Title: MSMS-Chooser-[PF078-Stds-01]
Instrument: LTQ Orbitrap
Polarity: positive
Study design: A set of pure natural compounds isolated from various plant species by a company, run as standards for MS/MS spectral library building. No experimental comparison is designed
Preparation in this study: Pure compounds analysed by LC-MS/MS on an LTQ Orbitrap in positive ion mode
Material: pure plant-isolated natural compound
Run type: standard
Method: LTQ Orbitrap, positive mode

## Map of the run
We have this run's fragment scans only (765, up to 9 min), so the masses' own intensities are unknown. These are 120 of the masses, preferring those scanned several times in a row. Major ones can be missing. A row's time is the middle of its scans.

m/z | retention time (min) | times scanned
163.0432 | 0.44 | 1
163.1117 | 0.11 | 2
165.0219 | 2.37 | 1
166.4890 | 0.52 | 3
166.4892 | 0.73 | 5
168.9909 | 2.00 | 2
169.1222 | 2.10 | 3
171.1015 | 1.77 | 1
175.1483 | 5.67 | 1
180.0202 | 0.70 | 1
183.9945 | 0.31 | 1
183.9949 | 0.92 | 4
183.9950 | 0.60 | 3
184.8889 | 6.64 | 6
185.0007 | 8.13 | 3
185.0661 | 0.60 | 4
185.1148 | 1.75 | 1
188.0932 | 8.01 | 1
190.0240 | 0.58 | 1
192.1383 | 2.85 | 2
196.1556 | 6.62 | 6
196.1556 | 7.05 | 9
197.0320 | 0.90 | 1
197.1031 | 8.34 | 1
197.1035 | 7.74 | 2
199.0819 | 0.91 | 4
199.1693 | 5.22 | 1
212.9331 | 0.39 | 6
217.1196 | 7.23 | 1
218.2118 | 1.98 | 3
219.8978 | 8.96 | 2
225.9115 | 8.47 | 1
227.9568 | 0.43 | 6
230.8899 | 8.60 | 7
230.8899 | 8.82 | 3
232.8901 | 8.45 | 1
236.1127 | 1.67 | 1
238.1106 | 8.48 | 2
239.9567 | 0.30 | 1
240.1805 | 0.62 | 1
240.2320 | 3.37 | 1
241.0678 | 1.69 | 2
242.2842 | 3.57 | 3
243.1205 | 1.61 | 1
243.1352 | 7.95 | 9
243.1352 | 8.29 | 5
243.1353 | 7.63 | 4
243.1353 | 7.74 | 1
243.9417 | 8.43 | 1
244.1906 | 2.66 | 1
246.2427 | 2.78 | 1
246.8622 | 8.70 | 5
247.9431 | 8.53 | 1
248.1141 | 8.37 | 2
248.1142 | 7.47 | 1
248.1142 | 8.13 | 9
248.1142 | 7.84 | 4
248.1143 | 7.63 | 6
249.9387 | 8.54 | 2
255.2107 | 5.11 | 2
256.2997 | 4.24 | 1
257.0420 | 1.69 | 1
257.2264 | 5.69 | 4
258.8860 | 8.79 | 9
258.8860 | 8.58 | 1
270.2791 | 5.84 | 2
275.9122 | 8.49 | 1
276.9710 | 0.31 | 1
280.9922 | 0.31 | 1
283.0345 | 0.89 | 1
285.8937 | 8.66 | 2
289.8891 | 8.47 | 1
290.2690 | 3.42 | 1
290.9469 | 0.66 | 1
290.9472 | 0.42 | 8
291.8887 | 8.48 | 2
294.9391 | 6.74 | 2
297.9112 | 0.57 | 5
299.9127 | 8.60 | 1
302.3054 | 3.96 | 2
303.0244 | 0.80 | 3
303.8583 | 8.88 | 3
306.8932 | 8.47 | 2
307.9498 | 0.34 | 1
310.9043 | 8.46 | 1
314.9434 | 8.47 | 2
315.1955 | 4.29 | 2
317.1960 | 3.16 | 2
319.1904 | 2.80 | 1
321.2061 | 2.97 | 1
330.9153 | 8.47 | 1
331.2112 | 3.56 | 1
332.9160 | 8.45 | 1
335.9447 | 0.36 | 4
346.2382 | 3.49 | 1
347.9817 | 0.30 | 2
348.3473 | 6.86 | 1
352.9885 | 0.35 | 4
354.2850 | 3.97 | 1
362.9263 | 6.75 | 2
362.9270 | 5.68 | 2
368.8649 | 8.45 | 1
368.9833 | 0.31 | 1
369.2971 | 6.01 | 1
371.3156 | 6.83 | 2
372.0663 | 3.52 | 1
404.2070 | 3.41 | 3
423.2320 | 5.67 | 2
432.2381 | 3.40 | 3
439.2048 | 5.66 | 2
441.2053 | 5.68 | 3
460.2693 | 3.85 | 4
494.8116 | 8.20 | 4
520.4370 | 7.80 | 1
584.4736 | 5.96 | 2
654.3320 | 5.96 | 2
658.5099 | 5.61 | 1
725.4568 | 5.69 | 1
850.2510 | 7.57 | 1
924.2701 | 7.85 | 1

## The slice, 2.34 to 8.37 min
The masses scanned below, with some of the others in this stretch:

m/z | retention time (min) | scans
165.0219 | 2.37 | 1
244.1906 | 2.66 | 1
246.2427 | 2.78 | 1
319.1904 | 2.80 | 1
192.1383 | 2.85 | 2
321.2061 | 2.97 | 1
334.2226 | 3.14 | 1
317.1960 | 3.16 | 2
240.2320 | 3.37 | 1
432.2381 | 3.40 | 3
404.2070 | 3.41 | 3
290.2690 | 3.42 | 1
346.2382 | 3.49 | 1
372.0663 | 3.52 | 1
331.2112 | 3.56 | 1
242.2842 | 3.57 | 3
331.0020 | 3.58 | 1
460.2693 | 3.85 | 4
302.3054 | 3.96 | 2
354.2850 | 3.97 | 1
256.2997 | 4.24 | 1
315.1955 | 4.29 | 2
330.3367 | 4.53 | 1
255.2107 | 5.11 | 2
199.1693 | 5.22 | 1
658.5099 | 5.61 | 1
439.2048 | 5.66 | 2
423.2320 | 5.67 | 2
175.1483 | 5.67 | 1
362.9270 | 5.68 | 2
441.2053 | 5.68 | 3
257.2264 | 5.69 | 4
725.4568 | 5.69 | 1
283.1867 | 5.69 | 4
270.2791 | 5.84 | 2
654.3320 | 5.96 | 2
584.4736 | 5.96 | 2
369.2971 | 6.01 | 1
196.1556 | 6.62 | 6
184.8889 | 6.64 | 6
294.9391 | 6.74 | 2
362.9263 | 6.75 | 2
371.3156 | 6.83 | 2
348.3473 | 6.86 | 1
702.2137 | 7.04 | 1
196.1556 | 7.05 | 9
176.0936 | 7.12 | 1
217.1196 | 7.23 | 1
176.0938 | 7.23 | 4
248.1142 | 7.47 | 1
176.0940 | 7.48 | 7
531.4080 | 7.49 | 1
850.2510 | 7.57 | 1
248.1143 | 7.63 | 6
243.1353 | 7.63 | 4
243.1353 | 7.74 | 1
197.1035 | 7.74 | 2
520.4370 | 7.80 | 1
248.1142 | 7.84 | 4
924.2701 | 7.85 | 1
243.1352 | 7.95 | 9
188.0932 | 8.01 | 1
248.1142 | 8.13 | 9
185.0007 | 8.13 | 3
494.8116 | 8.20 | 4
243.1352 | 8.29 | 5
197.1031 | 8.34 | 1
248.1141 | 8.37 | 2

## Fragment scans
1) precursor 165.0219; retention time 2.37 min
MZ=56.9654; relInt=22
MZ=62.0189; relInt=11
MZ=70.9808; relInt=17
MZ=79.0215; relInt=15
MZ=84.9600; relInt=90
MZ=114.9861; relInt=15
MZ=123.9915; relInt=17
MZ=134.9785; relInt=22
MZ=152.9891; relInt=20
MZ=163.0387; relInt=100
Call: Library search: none. No formula scored well. Neutral losses: C3H2O3 to 79.0215.

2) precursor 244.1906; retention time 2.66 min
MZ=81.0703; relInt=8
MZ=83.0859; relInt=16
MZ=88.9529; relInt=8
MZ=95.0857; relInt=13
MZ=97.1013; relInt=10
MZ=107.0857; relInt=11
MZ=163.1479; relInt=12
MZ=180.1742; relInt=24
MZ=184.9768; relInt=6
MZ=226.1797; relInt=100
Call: Likely formula C13H25NO3 ([M+H]+, ion C13H26NO3+).
Possible structures for C13H25NO3 [M+H]+ (probability): 13-amino-13-oxotridecanoic acid, NC(=O)CCCCCCCCCCCC(=O)O (in silico): 0.21; something else: 0.79
Annotated peaks: 81.0703 C6H9+; 83.0859 C6H11+; 95.0857 C7H11+; 97.1013 C7H13+; 107.0857 C8H11+; 163.1479 C12H19+; 180.1742 C12H22N+; 226.1797 C13H24NO2+

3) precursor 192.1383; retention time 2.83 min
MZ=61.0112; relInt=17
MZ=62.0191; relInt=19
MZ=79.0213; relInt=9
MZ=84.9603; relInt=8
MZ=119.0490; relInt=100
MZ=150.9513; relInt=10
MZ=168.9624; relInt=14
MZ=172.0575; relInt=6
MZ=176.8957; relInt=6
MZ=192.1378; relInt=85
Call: Ion formula probably C12H18NO+. The call may need more than this one scan.
Annotated peaks: 119.0490 C8H7O+; 192.1378 precursor

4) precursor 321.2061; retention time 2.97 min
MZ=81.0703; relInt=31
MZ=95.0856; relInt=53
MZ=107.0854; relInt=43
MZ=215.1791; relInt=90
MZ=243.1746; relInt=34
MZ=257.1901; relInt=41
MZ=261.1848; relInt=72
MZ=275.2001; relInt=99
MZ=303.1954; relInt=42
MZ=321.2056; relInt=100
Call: Likely formula C19H28O4 ([M+H]+, ion C19H29O4+).
Possible structures for C19H28O4 [M+H]+ (probability): 3-HYDROXY-4-(SUCCIN-2-YL)-CARYOLANE delta-LACTONE, CC12CCC3C(CC3(C)C)C3(C1)OC(=O)CC(C(=O)O)C3CC2: 0.07; CC1(C(=O)O)CCCC2(C)C3CCC4CC3(CCC12)CC(=O)O4: 0.06; CC12CCC3C4CCCC(C)(C(=O)O)C4CCC3(CC(=O)O1)C2: 0.05; something else: 0.82
Annotated peaks: 81.0703 C6H9+; 95.0856 C7H11+; 107.0854 C8H11+; 215.1791 C16H23+; 243.1746 C17H23O+; 257.1901 C18H25O+; 261.1848 C17H25O2+; 275.2001 C18H27O2+; 303.1954 C19H27O3+; 321.2056 precursor

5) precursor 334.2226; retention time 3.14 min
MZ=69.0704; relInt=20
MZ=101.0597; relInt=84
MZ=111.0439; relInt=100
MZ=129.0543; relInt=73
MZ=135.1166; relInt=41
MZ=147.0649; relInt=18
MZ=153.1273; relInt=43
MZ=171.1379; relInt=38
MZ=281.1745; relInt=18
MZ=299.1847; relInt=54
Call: Likely formula C16H28O6 ([M+NH4]+, ion C16H32NO6+).
Possible structures for C16H28O6 [M+NH4]+ (probability): O=C(O)CCCCCCCCCOC(=O)CCCCC(=O)O (in silico): 0.17; something else: 0.83
Annotated peaks: 69.0704 C5H9+; 101.0597 C5H9O2+; 111.0439 C6H7O2+; 129.0543 C6H9O3+; 135.1166 C10H15+; 147.0649 C6H11O4+; 153.1273 C10H17O+; 171.1379 C10H19O2+; 281.1745 C16H25O4+; 299.1847 C16H27O5+

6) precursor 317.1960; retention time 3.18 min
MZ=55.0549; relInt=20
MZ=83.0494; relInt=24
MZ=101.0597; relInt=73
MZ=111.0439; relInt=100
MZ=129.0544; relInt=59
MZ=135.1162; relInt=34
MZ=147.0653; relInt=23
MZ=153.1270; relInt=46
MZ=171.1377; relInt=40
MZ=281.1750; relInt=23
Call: Appears at about the same time as scan 5, and together they fit one molecule, C16H28O6, as [M+NH4]+ there and [M+H]+ here. That would make the ion C16H29O6+.
Annotated peaks: 55.0549 C4H7+; 83.0494 C5H7O+; 101.0597 C5H9O2+; 111.0439 C6H7O2+; 129.0544 C6H9O3+; 135.1162 C10H15+; 147.0653 C6H11O4+; 153.1270 C10H17O+; 171.1377 C10H19O2+; 281.1750 C16H25O4+

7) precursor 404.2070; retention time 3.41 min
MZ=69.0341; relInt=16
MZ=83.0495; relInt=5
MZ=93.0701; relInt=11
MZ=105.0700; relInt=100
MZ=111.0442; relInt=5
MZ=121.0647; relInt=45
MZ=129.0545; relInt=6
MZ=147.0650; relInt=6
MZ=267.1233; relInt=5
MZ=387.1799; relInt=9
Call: Likely formula C22H26O6 ([M+NH4]+, ion C22H30NO6+).
Possible structures for C22H26O6 [M+NH4]+ (probability): Cc1ccc(C2OC3COC(c4ccc(C)cc4)OC3C(C(O)CO)O2)cc1: 0.47; Cc1ccc(C2OCC(C(O)C(O)C3COC(c4ccc(C)cc4)O3)O2)cc1: 0.09; Cc1ccccc1C1OC2COC(c3ccccc3C)OC2C(C(O)CO)O1: 0.04; Cc1ccc(C2OCC(C3OC(c4ccc(C)cc4)OC3C(O)CO)O2)cc1: 0.03; something else: 0.37
Annotated peaks: 69.0341 C4H5O+; 83.0495 C5H7O+; 93.0701 C7H9+; 105.0700 C8H9+; 111.0442 C6H7O2+; 121.0647 C8H9O+; 129.0545 C6H9O3+; 147.0650 C6H11O4+; 267.1233 C14H19O5+; 387.1799 C22H27O6+

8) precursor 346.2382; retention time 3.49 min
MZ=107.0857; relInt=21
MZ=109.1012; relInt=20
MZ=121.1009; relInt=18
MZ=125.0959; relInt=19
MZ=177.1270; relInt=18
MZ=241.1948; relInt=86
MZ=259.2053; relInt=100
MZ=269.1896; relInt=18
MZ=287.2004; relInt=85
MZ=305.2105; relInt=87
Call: The ion is C21H32NO3+.
Annotated peaks: 107.0857 C8H11+; 109.1012 C8H13+; 121.1009 C9H13+; 125.0959 C8H13O+; 177.1270 C12H17O+; 241.1948 C18H25+; 259.2053 C18H27O+; 269.1896 C19H25O+; 287.2004 C19H27O2+; 305.2105 C19H29O3+

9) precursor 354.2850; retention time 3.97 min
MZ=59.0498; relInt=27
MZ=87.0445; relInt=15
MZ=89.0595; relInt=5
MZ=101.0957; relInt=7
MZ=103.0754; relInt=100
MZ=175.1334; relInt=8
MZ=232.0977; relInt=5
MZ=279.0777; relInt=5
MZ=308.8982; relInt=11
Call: Likely formula C17H36O6 ([M+NH4]+, ion C17H40NO6+).
Possible structures for C17H36O6 [M+NH4]+ (probability): CCCCOCCOCCOCOCCOCCOCCCC: 0.42; something else: 0.58
Annotated peaks: 59.0498 C3H7O+; 87.0445 C4H7O2+; 89.0595 C4H9O2+; 101.0957 C6H13O+; 103.0754 C5H11O2+; 175.1334 C9H19O3+

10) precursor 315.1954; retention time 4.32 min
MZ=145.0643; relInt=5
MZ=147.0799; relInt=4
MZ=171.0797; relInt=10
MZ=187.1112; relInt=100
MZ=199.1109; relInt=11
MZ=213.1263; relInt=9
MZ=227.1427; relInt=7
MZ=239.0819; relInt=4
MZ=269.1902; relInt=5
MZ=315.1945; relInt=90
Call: Putatively 1,4a-dimethyl-9-oxo-7-propan-2-yl-3,4,10,10a-tetrahydro-2H-phenanthrene-1-carboxylic acid (C20H26O3, [M+H]+): CC(C)c1ccc2c(c1)C(=O)CC1C(C)(C(=O)O)CCCC21C.
Annotated peaks: 145.0643 C10H9O+; 147.0799 C10H11O+; 171.0797 C12H11O+; 187.1112 C13H15O+; 199.1109 C14H15O+; 213.1263 C15H17O+; 227.1427 C16H19O+; 269.1902 C19H25O+; 315.1945 precursor

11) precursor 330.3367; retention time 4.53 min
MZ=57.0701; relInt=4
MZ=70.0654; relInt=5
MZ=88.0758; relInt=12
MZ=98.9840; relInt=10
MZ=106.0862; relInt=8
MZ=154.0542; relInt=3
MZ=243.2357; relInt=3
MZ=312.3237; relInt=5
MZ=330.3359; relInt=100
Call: The ion is C20H44NO2+.
Annotated peaks: 57.0701 C4H9+; 330.3359 precursor

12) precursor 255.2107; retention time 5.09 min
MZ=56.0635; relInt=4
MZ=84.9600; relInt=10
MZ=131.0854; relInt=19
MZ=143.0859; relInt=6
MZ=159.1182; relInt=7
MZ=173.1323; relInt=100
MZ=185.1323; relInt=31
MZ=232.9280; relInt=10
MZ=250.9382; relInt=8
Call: The ion is C19H27+. A better scan would help confirm this.
Annotated peaks: 131.0854 C10H11+; 143.0859 C11H11+; 173.1323 C13H17+; 185.1323 C14H17+

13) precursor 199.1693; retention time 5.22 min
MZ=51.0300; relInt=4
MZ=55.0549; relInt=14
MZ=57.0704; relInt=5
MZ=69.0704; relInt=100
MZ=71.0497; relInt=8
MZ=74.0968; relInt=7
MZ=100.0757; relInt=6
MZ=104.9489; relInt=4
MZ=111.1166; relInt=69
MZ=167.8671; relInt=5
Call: The ion is C12H23O2+.
Possible structures for C12H24O3 [M+H-H2O]+ (probability): CC(C)C(=O)OCC(C)(C)C(O)C(C)C: 0.16; something else: 0.84
Annotated peaks: 55.0549 C4H7+; 57.0704 C4H9+; 69.0704 C5H9+; 71.0497 C4H7O+; 111.1166 C8H15+

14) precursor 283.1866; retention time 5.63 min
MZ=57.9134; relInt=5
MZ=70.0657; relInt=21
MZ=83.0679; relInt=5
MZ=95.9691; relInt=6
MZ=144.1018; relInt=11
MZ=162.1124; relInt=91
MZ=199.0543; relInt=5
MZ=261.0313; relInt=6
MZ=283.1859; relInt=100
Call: [M+H]+ of C11H26N2O6, probably Bis-tris propane, OCC(CO)(CO)NCCCNC(CO)(CO)CO. Likely class: Organonitrogen compounds.
Possible structures for C11H26N2O6 [M+H]+ (probability): Bis-tris propane, OCC(CO)(CO)NCCCNC(CO)(CO)CO: 0.72; something else: 0.28
Annotated peaks: 70.0657 C4H8N+; 144.1018 C7H14NO2+; 162.1124 C7H16NO3+ from *CCCNC(CO)(CO)CO; 283.1859 precursor

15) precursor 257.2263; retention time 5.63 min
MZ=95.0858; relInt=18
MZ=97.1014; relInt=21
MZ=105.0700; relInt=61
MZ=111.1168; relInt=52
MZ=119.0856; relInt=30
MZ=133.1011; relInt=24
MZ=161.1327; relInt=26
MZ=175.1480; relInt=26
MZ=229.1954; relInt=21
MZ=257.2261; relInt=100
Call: The ion is C19H29+.
Annotated peaks: 95.0858 C7H11+; 97.1014 C7H13+; 105.0700 C8H9+; 111.1168 C8H15+; 119.0856 C9H11+; 133.1011 C10H13+; 161.1327 C12H17+; 175.1480 C13H19+; 229.1954 C17H25+; 257.2261 precursor

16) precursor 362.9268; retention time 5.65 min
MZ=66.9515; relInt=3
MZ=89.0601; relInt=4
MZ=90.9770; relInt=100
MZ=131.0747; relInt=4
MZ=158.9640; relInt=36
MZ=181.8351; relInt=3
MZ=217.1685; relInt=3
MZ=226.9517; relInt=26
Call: Reads as salt cluster ion.

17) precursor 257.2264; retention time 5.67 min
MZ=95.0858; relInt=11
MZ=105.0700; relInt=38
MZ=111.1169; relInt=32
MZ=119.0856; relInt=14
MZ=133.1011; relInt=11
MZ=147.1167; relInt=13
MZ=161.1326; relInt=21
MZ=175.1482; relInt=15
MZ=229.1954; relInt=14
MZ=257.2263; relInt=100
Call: The ion is C19H29+.
Annotated peaks: 95.0858 C7H11+; 105.0700 C8H9+; 111.1169 C8H15+; 119.0856 C9H11+; 133.1011 C10H13+; 147.1167 C11H15+; 161.1326 C12H17+; 175.1482 C13H19+; 229.1954 C17H25+; 257.2263 precursor

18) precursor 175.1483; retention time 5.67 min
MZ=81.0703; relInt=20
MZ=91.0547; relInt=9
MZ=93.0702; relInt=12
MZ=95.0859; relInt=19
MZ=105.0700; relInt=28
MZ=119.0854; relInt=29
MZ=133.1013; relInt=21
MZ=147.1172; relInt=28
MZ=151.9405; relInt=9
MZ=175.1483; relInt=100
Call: The ion is C13H19+.
Annotated peaks: 81.0703 C6H9+; 91.0547 C7H7+; 93.0702 C7H9+; 95.0859 C7H11+; 105.0700 C8H9+; 119.0854 C9H11+; 133.1013 C10H13+; 147.1172 C11H15+; 175.1483 precursor

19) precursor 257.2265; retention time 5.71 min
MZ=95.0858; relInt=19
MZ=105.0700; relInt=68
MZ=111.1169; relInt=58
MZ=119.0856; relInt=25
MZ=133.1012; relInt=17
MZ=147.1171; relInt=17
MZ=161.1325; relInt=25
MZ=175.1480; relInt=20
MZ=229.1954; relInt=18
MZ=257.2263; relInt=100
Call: The ion is C19H29+.
Annotated peaks: 95.0858 C7H11+; 105.0700 C8H9+; 111.1169 C8H15+; 119.0856 C9H11+; 133.1012 C10H13+; 147.1171 C11H15+; 161.1325 C12H17+; 175.1480 C13H19+; 229.1954 C17H25+; 257.2263 precursor

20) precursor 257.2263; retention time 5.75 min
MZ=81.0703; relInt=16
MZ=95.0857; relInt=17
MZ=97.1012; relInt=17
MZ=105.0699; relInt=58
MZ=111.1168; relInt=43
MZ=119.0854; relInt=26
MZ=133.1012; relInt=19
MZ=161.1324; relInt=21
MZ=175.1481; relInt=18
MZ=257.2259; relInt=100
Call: The ion is C19H29+.
Annotated peaks: 81.0703 C6H9+; 95.0857 C7H11+; 97.1012 C7H13+; 105.0699 C8H9+; 111.1168 C8H15+; 119.0854 C9H11+; 133.1012 C10H13+; 161.1324 C12H17+; 175.1481 C13H19+; 257.2259 precursor

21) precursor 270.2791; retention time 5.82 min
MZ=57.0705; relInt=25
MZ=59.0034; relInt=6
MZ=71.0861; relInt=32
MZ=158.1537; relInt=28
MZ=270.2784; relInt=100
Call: Likely formula C17H35NO ([M+H]+, ion C17H36NO+).
Possible structures for C17H35NO [M+H]+ (probability): N,N-bis(2-ethylhexyl)formamide, CCCCC(CC)CN(C=O)CC(CC)CCCC: 0.28; N,N-dioctylformamide, CCCCCCCCN(C=O)CCCCCCCC: 0.06; N-octylnonanamide, CCCCCCCCNC(=O)CCCCCCCC: 0.04; something else: 0.62
Annotated peaks: 57.0705 C4H9+; 71.0861 C5H11+; 158.1537 C9H20NO+; 270.2784 precursor

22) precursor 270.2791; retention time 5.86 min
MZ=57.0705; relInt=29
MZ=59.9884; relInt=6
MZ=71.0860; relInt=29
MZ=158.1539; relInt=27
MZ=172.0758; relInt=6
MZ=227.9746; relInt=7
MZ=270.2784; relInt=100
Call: Likely formula C17H35NO ([M+H]+, ion C17H36NO+).
Possible structures for C17H35NO [M+H]+ (probability): N,N-bis(2-ethylhexyl)formamide, CCCCC(CC)CN(C=O)CC(CC)CCCC: 0.28; N,N-dioctylformamide, CCCCCCCCN(C=O)CCCCCCCC: 0.06; N-octylnonanamide, CCCCCCCCNC(=O)CCCCCCCC: 0.04; something else: 0.62
Annotated peaks: 57.0705 C4H9+; 71.0860 C5H11+; 158.1539 C9H20NO+; 270.2784 precursor

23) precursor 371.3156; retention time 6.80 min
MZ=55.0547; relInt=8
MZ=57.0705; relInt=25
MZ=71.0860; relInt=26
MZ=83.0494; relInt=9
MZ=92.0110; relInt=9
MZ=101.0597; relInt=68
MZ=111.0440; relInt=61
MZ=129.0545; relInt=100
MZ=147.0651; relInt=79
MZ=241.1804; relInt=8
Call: Di(2-ethylhexyl) adipate, C22H42O4, [M+H]+, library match (level 2). SMILES C(CCC(=O)OCC(CC)CCCC)CC(=O)OCC(CC)CCCC.
Annotated peaks: 55.0547 C4H7+; 57.0705 C4H9+ from *CCCC; 71.0860 C5H11+; 83.0494 C5H7O+; 101.0597 C5H9O2+; 111.0440 C6H7O2+; 129.0545 C6H9O3+; 147.0651 C6H11O4+

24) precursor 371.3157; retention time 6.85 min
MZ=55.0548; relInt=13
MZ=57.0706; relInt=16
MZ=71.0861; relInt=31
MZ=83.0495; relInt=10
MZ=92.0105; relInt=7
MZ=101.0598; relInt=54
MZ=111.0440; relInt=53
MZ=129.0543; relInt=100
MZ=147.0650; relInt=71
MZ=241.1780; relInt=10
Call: Neutral formula C22H42O4 ([M+H]+); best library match Di(2-ethylhexyl) adipate, SMILES CCCCC(CC)COC(=O)CCCCC(=O)OCC(CC)CCCC. A positional isomer or stereoisomer could give the same spectrum.
Annotated peaks: 55.0548 C4H7+; 57.0706 C4H9+ from *CCCC; 71.0861 C5H11+; 83.0495 C5H7O+; 101.0598 C5H9O2+; 111.0440 C6H7O2+; 129.0543 C6H9O3+; 147.0650 C6H11O4+

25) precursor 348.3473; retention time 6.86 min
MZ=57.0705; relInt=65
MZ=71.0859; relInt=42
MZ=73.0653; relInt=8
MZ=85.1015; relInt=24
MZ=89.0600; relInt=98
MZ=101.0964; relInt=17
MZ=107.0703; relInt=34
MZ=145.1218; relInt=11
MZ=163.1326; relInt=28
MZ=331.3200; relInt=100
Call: Likely formula C20H42O3 ([M+NH4]+, ion C20H46NO3+). Likely class: Organooxygen compounds.
Possible structures for C20H42O3 [M+NH4]+ (probability): 1-[2-(2-butoxyethoxy)ethoxy]dodecane, CCCCCCCCCCCCOCCOCCOCCCC: 0.44; something else: 0.56
Annotated peaks: 57.0705 C4H9+; 71.0859 C5H11+; 73.0653 C4H9O+; 85.1015 C6H13+; 101.0964 C6H13O+; 107.0703 C4H11O3+; 145.1218 C8H17O2+; 163.1326 C8H19O3+; 331.3200 C20H43O3+

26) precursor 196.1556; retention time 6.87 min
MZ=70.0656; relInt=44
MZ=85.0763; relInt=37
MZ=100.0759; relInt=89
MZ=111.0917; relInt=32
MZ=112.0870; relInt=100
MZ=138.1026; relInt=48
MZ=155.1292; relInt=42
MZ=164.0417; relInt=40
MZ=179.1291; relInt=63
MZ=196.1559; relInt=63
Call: The ion is C9H18N5+.
Annotated peaks: 70.0656 C4H8N+; 85.0763 C4H9N2+; 111.0917 C6H11N2+; 112.0870 C5H10N3+; 138.1026 C7H12N3+; 155.1292 C7H15N4+; 179.1291 C9H15N4+; 196.1559 precursor

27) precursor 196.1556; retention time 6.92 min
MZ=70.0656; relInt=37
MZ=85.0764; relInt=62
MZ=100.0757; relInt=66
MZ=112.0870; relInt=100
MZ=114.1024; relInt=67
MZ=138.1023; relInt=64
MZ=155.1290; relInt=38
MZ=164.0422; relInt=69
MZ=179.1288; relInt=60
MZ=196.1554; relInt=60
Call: The ion is C9H18N5+.
Annotated peaks: 70.0656 C4H8N+; 85.0764 C4H9N2+; 112.0870 C5H10N3+; 114.1024 C5H12N3+; 138.1023 C7H12N3+; 155.1290 C7H15N4+; 179.1288 C9H15N4+; 196.1554 precursor

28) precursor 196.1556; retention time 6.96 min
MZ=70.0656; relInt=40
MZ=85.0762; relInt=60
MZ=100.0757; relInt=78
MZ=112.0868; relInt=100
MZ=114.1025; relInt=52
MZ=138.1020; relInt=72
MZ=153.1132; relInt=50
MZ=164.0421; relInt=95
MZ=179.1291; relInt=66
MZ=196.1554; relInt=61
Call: The ion is C9H18N5+.
Annotated peaks: 70.0656 C4H8N+; 85.0762 C4H9N2+; 112.0868 C5H10N3+; 114.1025 C5H12N3+; 138.1020 C7H12N3+; 153.1132 C7H13N4+; 179.1291 C9H15N4+; 196.1554 precursor

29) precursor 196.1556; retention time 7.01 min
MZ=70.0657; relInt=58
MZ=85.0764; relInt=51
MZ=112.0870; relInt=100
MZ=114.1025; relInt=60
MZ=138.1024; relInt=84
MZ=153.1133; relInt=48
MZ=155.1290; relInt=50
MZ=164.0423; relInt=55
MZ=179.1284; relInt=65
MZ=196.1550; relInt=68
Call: The ion is C9H18N5+.
Annotated peaks: 70.0657 C4H8N+; 85.0764 C4H9N2+; 112.0870 C5H10N3+; 114.1025 C5H12N3+; 138.1024 C7H12N3+; 153.1133 C7H13N4+; 155.1290 C7H15N4+; 179.1284 C9H15N4+; 196.1550 precursor

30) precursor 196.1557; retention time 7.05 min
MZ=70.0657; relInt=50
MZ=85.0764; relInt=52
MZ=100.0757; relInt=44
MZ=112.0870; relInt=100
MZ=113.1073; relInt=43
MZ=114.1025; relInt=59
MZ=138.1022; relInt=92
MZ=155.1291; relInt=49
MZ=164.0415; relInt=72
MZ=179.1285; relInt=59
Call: The ion is C9H18N5+.
Annotated peaks: 70.0657 C4H8N+; 85.0764 C4H9N2+; 112.0870 C5H10N3+; 113.1073 C6H13N2+; 114.1025 C5H12N3+; 138.1022 C7H12N3+; 155.1291 C7H15N4+; 179.1285 C9H15N4+

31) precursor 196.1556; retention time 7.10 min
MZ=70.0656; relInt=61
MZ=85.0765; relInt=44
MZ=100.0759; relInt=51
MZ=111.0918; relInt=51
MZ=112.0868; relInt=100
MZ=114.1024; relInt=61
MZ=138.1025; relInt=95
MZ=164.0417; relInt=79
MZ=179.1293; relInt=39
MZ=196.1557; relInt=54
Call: The ion is C9H18N5+.
Annotated peaks: 70.0656 C4H8N+; 85.0765 C4H9N2+; 111.0918 C6H11N2+; 112.0868 C5H10N3+; 114.1024 C5H12N3+; 138.1025 C7H12N3+; 179.1293 C9H15N4+; 196.1557 precursor

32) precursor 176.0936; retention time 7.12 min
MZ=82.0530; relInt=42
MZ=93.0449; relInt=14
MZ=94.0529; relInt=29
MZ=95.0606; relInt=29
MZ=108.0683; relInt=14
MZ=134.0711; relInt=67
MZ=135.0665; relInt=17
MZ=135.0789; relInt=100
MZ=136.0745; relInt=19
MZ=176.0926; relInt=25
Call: The ion is C8H10N5+.
Annotated peaks: 93.0449 C5H5N2+; 94.0529 C5H6N2+•; 95.0606 C5H7N2+; 108.0683 C6H8N2+•; 134.0711 C7H8N3+; 135.0665 C6H7N4+; 135.0789 C7H9N3+•; 176.0926 precursor

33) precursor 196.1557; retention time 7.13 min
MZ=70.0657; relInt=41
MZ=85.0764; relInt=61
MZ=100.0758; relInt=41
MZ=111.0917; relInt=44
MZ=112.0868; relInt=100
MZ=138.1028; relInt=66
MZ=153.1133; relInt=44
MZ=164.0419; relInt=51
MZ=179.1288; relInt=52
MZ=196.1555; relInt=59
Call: The ion is C9H18N5+.
Annotated peaks: 70.0657 C4H8N+; 85.0764 C4H9N2+; 111.0917 C6H11N2+; 112.0868 C5H10N3+; 138.1028 C7H12N3+; 153.1133 C7H13N4+; 179.1288 C9H15N4+; 196.1555 precursor

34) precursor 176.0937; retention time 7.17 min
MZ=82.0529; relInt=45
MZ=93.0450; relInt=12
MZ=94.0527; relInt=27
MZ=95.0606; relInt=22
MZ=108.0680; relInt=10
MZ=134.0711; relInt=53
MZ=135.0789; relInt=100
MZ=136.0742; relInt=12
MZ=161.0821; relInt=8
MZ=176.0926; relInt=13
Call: The ion is C8H10N5+.
Annotated peaks: 93.0450 C5H5N2+; 94.0527 C5H6N2+•; 95.0606 C5H7N2+; 134.0711 C7H8N3+; 135.0789 C7H9N3+•; 176.0926 precursor

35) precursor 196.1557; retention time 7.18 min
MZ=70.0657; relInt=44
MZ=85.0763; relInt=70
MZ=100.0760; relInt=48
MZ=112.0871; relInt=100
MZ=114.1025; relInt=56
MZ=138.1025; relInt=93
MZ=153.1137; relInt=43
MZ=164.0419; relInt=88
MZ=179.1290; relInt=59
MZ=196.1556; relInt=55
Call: The ion is C9H18N5+.
Annotated peaks: 70.0657 C4H8N+; 85.0763 C4H9N2+; 112.0871 C5H10N3+; 114.1025 C5H12N3+; 138.1025 C7H12N3+; 153.1137 C7H13N4+; 179.1290 C9H15N4+; 196.1556 precursor

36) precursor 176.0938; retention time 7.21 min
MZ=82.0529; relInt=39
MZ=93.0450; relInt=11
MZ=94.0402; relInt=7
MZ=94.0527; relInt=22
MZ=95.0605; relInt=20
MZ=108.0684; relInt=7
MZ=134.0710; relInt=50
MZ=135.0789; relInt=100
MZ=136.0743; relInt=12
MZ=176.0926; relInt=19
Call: The ion is C8H10N5+.
Annotated peaks: 93.0450 C5H5N2+; 94.0402 C4H4N3+; 94.0527 C5H6N2+•; 95.0605 C5H7N2+; 134.0710 C7H8N3+; 135.0789 C7H9N3+•; 176.0926 precursor

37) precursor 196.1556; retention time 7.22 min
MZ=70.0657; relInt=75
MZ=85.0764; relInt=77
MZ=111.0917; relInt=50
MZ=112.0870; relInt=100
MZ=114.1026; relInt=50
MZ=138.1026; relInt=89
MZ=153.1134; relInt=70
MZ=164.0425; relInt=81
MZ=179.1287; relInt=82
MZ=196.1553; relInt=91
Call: The ion is C9H18N5+.
Annotated peaks: 70.0657 C4H8N+; 85.0764 C4H9N2+; 111.0917 C6H11N2+; 112.0870 C5H10N3+; 114.1026 C5H12N3+; 138.1026 C7H12N3+; 153.1134 C7H13N4+; 179.1287 C9H15N4+; 196.1553 precursor

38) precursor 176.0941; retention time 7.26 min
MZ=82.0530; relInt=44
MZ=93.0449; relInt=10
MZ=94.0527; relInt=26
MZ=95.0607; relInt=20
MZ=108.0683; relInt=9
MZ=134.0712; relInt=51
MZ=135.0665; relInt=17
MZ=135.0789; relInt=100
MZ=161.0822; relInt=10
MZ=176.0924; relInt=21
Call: The ion is C8H10N5+.
Annotated peaks: 93.0449 C5H5N2+; 94.0527 C5H6N2+•; 95.0607 C5H7N2+; 134.0712 C7H8N3+; 135.0665 C6H7N4+; 135.0789 C7H9N3+•; 176.0924 precursor

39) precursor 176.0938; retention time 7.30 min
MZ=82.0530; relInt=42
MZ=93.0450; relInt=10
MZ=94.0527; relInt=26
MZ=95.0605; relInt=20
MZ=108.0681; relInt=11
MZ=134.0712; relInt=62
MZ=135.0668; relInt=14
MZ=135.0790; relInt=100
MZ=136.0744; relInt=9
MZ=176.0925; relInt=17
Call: The ion is C8H10N5+.
Annotated peaks: 93.0450 C5H5N2+; 94.0527 C5H6N2+•; 95.0605 C5H7N2+; 108.0681 C6H8N2+•; 134.0712 C7H8N3+; 135.0668 C6H7N4+; 135.0790 C7H9N3+•; 176.0925 precursor

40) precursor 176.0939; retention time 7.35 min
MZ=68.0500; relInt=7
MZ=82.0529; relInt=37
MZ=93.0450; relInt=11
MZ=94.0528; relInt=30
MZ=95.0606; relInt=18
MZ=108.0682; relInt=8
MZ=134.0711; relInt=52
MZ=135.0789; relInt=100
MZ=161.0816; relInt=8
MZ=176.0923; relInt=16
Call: The ion is C8H10N5+.
Annotated peaks: 68.0500 C4H6N+; 93.0450 C5H5N2+; 94.0528 C5H6N2+•; 95.0606 C5H7N2+; 134.0711 C7H8N3+; 135.0789 C7H9N3+•; 176.0923 precursor

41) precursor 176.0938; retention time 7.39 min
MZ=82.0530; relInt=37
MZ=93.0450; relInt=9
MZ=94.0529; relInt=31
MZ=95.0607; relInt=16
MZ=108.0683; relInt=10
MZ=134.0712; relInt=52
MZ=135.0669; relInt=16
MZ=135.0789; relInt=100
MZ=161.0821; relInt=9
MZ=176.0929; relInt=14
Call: The ion is C8H10N5+.
Annotated peaks: 93.0450 C5H5N2+; 94.0529 C5H6N2+•; 95.0607 C5H7N2+; 108.0683 C6H8N2+•; 134.0712 C7H8N3+; 135.0669 C6H7N4+; 135.0789 C7H9N3+•; 176.0929 precursor

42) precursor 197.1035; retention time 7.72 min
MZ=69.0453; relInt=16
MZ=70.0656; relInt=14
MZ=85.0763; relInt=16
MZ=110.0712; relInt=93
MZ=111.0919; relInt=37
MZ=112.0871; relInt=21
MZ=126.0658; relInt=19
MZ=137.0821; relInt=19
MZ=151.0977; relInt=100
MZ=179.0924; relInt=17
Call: The ion is C8H13N4O2+.
Annotated peaks: 69.0453 C3H5N2+; 70.0656 C4H8N+; 85.0763 C4H9N2+; 110.0712 C5H8N3+; 111.0919 C6H11N2+; 112.0871 C5H10N3+; 126.0658 C5H8N3O+; 137.0821 C6H9N4+; 151.0977 C7H11N4+; 179.0924 C8H11N4O+

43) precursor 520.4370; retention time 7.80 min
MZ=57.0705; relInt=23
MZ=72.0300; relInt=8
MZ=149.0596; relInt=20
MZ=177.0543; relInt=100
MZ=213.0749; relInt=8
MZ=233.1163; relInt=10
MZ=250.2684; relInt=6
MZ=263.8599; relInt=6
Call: Likely formula C32H54O4 ([M+NH4]+, ion C32H58NO4+).
Annotated peaks: 57.0705 C4H9+; 149.0596 C9H9O2+; 177.0543 C10H9O3+; 233.1163 C14H17O3+

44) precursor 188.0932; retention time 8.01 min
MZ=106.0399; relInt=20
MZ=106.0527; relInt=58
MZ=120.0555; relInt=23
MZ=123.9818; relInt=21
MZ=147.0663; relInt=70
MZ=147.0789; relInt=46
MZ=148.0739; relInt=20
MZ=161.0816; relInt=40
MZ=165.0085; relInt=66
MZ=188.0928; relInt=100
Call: The ion is C9H10N5+.
Annotated peaks: 106.0399 C5H4N3+; 106.0527 C6H6N2+•; 120.0555 C6H6N3+; 147.0663 C7H7N4+; 147.0789 C8H9N3+•; 148.0739 C7H8N4+•; 161.0816 C8H9N4+; 188.0928 precursor

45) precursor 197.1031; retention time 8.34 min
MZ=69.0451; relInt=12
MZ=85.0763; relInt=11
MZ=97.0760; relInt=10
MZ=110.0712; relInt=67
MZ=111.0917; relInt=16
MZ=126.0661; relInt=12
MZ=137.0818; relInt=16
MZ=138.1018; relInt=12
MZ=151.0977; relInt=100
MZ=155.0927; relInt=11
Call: The ion is C8H13N4O2+.
Annotated peaks: 69.0451 C3H5N2+; 85.0763 C4H9N2+; 97.0760 C5H9N2+; 110.0712 C5H8N3+; 111.0917 C6H11N2+; 126.0661 C5H8N3O+; 137.0818 C6H9N4+; 138.1018 C7H12N3+; 151.0977 C7H11N4+; 155.0927 C6H11N4O+

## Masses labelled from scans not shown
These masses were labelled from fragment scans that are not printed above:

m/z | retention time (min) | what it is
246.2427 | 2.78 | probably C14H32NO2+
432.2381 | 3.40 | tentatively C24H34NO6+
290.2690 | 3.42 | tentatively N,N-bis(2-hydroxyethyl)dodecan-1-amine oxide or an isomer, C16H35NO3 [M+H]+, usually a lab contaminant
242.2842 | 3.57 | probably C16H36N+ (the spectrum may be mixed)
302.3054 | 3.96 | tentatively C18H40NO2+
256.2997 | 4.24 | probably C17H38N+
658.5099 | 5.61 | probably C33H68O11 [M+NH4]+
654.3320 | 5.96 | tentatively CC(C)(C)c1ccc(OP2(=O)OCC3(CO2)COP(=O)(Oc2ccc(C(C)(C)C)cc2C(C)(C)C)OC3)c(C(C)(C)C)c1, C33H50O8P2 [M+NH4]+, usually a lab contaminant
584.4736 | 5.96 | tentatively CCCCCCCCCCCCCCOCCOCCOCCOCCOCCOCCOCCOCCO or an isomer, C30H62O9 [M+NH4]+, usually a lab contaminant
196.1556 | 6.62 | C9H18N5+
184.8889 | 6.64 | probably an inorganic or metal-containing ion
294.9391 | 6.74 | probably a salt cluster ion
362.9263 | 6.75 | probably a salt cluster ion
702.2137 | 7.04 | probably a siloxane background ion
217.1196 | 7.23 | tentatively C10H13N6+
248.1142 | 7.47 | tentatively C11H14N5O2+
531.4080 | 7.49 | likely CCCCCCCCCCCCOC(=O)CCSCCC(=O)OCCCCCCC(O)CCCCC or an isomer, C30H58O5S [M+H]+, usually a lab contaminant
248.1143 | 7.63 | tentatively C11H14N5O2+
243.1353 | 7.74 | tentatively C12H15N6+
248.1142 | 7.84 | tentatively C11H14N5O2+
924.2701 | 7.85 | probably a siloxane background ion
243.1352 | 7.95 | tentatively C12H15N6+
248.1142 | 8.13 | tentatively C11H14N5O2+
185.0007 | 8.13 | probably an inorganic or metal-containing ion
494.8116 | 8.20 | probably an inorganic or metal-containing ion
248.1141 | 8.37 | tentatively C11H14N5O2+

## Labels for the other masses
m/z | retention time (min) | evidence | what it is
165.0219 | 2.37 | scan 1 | unlabelled
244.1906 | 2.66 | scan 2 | probably C13H25NO3 [M+H]+
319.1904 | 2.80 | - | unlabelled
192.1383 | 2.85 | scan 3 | tentatively C12H18NO+
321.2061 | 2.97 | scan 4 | probably C19H28O4 [M+H]+
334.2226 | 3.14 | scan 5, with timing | probably [M+NH4]+ of the molecule that gives 317.1960 (C16H28O6)
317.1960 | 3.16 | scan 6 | probably C16H28O6 [M+H]+
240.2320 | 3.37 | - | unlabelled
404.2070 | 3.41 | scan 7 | probably C22H26O6 [M+NH4]+
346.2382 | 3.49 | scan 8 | C21H32NO3+
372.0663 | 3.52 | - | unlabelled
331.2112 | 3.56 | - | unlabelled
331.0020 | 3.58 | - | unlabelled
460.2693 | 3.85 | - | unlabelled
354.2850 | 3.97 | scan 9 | probably C17H36O6 [M+NH4]+
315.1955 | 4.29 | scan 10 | putatively 1,4a-dimethyl-9-oxo-7-propan-2-yl-3,4,10,10a-tetrahydro-2H-phenanthrene-1-carboxylic acid, C20H26O3 [M+H]+
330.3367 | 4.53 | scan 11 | C20H44NO2+
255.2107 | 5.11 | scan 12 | probably C19H27+
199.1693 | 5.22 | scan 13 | C12H23O2+
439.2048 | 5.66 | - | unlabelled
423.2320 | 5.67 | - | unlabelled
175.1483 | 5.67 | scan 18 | C13H19+
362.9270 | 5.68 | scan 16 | probably a salt cluster ion
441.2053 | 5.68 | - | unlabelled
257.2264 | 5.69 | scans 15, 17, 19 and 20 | C19H29+
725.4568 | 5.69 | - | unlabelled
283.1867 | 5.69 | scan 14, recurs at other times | likely Bis-tris propane, C11H26N2O6 [M+H]+, usually a lab contaminant (perhaps background, or a peak's tail)
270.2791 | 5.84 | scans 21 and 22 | probably C17H35NO [M+H]+
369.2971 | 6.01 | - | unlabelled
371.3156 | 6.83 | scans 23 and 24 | putatively Di(2-ethylhexyl) adipate, C22H42O4 [M+H]+, usually a lab contaminant
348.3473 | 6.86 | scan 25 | probably C20H42O3 [M+NH4]+
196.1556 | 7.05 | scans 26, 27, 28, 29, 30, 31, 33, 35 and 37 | C9H18N5+
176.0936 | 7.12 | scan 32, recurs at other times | C8H10N5+ (perhaps background, or a peak's tail)
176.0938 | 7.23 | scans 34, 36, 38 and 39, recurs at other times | C8H10N5+ (perhaps background, or a peak's tail)
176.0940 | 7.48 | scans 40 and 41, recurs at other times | C8H10N5+ (perhaps background, or a peak's tail)
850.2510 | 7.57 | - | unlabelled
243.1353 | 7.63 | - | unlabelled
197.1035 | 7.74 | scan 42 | C8H13N4O2+
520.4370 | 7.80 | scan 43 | probably C32H54O4 [M+NH4]+
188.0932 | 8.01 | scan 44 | C9H10N5+
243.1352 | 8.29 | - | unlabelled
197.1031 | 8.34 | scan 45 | C8H13N4O2+

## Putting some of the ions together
- At 3.16 min, 2 masses probably come from one molecule, C16H28O6: 317.1960 [M+H]+ and 334.2226 [M+NH4]+.